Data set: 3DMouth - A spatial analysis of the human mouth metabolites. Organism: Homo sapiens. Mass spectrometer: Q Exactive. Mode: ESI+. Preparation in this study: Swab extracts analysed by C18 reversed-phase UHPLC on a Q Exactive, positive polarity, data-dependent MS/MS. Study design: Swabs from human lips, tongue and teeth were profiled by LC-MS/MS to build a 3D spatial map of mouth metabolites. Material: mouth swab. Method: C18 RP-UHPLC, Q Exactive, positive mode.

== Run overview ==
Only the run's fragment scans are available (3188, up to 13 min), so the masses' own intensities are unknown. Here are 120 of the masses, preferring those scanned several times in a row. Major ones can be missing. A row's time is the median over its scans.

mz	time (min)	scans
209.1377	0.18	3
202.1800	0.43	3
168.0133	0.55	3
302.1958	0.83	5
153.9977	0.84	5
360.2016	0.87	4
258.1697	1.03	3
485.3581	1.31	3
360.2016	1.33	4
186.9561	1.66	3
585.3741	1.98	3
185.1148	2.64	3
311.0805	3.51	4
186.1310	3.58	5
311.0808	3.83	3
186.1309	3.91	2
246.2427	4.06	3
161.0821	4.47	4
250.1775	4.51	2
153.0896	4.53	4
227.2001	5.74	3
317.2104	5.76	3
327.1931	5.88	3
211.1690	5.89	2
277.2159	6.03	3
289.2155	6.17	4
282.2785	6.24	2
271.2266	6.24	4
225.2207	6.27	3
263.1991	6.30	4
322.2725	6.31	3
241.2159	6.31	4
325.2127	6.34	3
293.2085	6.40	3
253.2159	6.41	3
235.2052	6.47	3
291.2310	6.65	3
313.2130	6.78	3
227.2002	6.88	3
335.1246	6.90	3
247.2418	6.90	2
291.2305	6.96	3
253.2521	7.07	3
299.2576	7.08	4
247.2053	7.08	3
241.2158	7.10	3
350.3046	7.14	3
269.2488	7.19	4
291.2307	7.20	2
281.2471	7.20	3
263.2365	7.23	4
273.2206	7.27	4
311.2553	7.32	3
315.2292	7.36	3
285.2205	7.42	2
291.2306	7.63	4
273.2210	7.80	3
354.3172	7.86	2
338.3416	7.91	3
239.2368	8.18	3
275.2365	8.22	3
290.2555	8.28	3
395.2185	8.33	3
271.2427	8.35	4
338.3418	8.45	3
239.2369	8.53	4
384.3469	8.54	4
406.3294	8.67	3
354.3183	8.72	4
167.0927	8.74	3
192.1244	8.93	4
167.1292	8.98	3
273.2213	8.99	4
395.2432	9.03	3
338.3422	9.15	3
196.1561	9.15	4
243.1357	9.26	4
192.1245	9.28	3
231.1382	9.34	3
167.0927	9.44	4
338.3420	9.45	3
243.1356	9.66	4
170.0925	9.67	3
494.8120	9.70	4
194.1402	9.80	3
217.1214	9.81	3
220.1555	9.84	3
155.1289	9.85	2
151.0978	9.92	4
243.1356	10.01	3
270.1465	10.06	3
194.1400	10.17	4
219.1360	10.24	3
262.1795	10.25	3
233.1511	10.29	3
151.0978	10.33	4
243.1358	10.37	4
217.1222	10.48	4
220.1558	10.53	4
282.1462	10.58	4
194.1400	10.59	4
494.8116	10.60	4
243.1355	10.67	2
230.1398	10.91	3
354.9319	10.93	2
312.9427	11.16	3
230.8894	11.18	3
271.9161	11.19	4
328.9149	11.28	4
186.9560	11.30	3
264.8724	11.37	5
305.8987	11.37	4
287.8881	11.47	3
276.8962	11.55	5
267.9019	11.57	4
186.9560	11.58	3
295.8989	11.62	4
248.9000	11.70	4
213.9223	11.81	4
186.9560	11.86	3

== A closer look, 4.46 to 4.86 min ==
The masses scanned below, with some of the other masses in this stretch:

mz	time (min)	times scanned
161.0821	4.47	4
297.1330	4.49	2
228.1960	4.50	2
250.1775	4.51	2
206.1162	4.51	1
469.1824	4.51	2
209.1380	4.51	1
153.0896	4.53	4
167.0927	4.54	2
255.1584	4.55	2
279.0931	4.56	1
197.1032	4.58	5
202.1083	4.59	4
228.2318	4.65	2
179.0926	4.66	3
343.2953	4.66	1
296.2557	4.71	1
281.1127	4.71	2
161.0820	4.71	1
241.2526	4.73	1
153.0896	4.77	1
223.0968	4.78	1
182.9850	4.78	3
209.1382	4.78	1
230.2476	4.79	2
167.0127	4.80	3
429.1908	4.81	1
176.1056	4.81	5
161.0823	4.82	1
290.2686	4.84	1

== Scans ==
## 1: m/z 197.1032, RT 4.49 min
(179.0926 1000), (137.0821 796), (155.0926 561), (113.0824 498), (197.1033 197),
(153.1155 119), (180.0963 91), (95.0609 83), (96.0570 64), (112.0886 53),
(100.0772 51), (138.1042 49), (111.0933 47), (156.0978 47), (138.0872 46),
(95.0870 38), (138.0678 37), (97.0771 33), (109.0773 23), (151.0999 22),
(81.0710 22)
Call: C8H13N4O2+; most likely C8H12N4O2 as [M+H]+. No structure assigned.
Assigned peaks:
95.0609 C5H7N2+
113.0824 C4H9N4+
137.0821 C6H9N4+
155.0926 C6H11N4O+
179.0926 C8H11N4O+
197.1033 precursor

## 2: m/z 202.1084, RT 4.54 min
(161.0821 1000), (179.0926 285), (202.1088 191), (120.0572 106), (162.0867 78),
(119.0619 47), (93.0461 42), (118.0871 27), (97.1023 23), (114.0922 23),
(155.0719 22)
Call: The ion is C10H12N5+.
Assigned peaks:
93.0461 C5H5N2+
119.0619 C7H7N2+
120.0572 C6H6N3+
161.0821 C8H9N4+
202.1088 precursor

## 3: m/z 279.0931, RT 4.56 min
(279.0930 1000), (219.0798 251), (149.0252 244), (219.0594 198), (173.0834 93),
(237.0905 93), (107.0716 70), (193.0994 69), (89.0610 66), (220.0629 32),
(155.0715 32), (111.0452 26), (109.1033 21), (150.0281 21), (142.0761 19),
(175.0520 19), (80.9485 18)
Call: Tentative composition C18H16OP+.

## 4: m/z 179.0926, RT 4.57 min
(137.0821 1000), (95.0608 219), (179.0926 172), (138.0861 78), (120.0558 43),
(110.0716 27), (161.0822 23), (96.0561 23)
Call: The ion is C8H11N4O+.
Assigned peaks:
95.0608 C5H7N2+
120.0558 C6H6N3+
137.0821 C6H9N4+
179.0926 precursor

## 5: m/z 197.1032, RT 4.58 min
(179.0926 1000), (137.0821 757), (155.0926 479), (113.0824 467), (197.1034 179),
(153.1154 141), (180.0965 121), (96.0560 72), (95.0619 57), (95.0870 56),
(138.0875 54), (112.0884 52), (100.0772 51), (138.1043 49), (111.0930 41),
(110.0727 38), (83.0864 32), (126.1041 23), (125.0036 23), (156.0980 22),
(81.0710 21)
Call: C8H13N4O2+; most likely C8H12N4O2 as [M+H]+. No structure assigned.
Assigned peaks:
96.0560 C4H6N3+
111.0930 C6H11N2+
113.0824 C4H9N4+
137.0821 C6H9N4+
155.0926 C6H11N4O+
179.0926 C8H11N4O+
197.1034 precursor

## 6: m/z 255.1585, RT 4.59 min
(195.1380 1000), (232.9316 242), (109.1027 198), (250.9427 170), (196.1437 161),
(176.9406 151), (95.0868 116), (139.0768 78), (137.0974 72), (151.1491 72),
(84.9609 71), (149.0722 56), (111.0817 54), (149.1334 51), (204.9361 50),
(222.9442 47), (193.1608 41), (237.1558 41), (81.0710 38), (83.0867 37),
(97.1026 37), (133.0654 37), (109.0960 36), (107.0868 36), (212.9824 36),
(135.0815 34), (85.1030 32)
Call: C14H23O4+; most likely C14H22O4 as [M+H]+. No structure assigned.
Assigned peaks:
95.0868 C7H11+
111.0817 C7H11O+
137.0974 C9H13O+
139.0768 C8H11O2+
149.1334 C11H17+
151.1491 C11H19+
193.1608 C13H21O+
195.1380 C12H19O2+

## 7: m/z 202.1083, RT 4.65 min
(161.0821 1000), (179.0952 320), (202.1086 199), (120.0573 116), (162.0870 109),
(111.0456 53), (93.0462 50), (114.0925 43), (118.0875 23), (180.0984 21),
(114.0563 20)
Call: The ion is C10H12N5+. This scan alone may not settle the call.
Assigned peaks:
93.0462 C5H5N2+
161.0821 C8H9N4+
202.1086 precursor

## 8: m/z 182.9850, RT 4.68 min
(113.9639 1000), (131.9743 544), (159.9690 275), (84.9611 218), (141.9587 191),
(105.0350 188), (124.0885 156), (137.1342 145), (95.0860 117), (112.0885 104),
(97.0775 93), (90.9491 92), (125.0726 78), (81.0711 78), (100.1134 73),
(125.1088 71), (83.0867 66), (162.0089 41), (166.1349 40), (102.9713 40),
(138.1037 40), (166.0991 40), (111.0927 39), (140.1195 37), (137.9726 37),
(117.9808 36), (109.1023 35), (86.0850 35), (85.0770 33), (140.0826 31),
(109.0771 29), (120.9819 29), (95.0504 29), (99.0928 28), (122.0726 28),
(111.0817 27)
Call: Likely inorganic or metal-containing ion.

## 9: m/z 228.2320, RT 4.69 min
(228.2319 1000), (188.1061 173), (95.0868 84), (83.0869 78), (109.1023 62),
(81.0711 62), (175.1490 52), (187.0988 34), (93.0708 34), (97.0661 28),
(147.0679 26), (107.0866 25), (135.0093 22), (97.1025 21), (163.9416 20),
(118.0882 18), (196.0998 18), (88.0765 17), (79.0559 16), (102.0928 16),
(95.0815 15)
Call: Tentative composition C14H30NO+.
Assigned peaks:
81.0711 C6H9+
83.0869 C6H11+
88.0765 C4H10NO+
93.0708 C7H9+
95.0868 C7H11+
97.0661 C6H9O+
97.1025 C7H13+
102.0928 C5H12NO+
107.0866 C8H11+
109.1023 C8H13+
228.2319 precursor

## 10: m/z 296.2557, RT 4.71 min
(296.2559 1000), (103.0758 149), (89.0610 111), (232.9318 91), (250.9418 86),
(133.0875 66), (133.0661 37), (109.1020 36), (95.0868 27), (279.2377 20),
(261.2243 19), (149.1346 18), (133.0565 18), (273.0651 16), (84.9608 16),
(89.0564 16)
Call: Tentative composition C16H35NNaO2+. Another ion of the same compound would help confirm this.
Assigned peaks:
95.0868 C7H11+
103.0758 C5H11O2+
109.1020 C8H13+
296.2559 precursor

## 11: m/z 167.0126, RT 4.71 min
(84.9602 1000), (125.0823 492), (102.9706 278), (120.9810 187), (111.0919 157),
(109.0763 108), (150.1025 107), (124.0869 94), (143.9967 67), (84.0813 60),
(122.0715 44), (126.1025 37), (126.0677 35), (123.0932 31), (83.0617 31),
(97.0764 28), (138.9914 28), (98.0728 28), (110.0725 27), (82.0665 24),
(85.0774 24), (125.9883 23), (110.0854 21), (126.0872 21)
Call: Likely inorganic or metal-containing ion. This scan alone may not settle the call.

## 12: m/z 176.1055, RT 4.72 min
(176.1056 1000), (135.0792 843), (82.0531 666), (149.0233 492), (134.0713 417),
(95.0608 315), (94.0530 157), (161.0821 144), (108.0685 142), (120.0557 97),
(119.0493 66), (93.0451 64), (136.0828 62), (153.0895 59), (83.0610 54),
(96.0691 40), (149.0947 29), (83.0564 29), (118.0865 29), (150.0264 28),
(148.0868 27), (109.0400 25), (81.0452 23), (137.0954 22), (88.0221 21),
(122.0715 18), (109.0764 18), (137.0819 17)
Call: By mass alone: 134.0713 C7H8N3+, 120.0557 C6H6N3+, 83.0610 C4H7N2+. No confident formula. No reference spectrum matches.

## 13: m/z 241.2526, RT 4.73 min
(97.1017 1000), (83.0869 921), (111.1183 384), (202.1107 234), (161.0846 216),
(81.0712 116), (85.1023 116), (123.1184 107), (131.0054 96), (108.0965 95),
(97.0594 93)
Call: The ion is C16H33O+.
Assigned peaks:
81.0712 C6H9+
83.0869 C6H11+
85.1023 C6H13+
97.1017 C7H13+
111.1183 C8H15+
123.1184 C9H15+

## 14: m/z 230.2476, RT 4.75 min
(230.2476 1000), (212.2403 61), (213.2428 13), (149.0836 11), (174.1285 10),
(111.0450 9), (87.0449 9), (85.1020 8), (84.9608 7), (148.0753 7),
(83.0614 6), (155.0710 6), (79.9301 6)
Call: The ion is C14H32NO+.

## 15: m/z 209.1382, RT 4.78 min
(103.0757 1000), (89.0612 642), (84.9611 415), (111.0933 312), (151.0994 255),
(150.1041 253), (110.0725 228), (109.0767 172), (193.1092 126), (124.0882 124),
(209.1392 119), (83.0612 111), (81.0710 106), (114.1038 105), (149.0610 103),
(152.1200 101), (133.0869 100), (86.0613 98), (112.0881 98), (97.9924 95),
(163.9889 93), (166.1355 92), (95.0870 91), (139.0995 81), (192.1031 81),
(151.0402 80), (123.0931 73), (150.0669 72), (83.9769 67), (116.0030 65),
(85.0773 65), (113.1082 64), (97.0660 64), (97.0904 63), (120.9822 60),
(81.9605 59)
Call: C9H21O5+; most likely C9H20O5 as [M+H]+. No structure assigned.
Assigned peaks:
81.0710 C6H9+
89.0612 C4H9O2+
95.0870 C7H11+
97.0660 C6H9O+
103.0757 C5H11O2+
133.0869 C6H13O3+
209.1392 precursor

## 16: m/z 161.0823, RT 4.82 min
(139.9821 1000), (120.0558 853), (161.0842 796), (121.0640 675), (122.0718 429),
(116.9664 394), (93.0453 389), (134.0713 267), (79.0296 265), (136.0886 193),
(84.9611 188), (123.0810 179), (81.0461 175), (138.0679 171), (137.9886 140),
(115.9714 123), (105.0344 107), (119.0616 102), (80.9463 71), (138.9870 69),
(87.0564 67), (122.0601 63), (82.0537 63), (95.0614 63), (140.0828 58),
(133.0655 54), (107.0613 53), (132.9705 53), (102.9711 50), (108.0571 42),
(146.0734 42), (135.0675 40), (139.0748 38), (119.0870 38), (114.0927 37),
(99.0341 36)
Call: The ion is C8H9N4+.
Assigned peaks:
79.0296 C4H3N2+
81.0461 C4H5N2+
93.0453 C5H5N2+
95.0614 C5H7N2+
107.0613 C6H7N2+
108.0571 C5H6N3+
119.0616 C7H7N2+
120.0558 C6H6N3+
121.0640 C6H7N3+•
122.0718 C6H8N3+
134.0713 C7H8N3+
161.0842 precursor

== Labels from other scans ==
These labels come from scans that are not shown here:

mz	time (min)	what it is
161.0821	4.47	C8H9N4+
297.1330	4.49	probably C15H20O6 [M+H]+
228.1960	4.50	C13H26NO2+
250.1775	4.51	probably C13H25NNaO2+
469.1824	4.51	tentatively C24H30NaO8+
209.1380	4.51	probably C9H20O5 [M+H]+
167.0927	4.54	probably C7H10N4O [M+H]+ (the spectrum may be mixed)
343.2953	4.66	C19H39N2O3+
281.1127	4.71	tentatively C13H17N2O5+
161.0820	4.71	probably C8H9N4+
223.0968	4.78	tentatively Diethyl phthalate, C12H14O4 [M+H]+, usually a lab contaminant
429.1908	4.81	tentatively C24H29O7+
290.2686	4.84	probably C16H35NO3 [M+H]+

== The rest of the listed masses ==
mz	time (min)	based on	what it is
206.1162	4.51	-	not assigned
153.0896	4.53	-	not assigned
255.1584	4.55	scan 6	probably C14H22O4 [M+H]+
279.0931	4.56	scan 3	tentatively C18H16OP+
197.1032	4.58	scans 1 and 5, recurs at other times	probably C8H12N4O2 [M+H]+ (perhaps background, or a peak's tail)
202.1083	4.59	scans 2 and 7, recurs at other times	C10H12N5+ (perhaps background, or a peak's tail)
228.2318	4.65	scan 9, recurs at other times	tentatively C14H30NO+ (perhaps background, or a peak's tail)
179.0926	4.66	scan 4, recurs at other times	C8H11N4O+ (perhaps background, or a peak's tail)
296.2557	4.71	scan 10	tentatively C16H35NNaO2+
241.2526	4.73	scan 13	C16H33O+
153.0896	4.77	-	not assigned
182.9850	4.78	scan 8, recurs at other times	probably an inorganic or metal-containing ion (perhaps background, or a peak's tail)
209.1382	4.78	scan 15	probably C9H20O5 [M+H]+
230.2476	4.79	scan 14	probably C14H32NO+
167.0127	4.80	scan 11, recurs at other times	probably an inorganic or metal-containing ion (perhaps background, or a peak's tail)
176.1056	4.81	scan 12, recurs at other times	not assigned (perhaps background, or a peak's tail)
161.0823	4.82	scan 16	C8H9N4+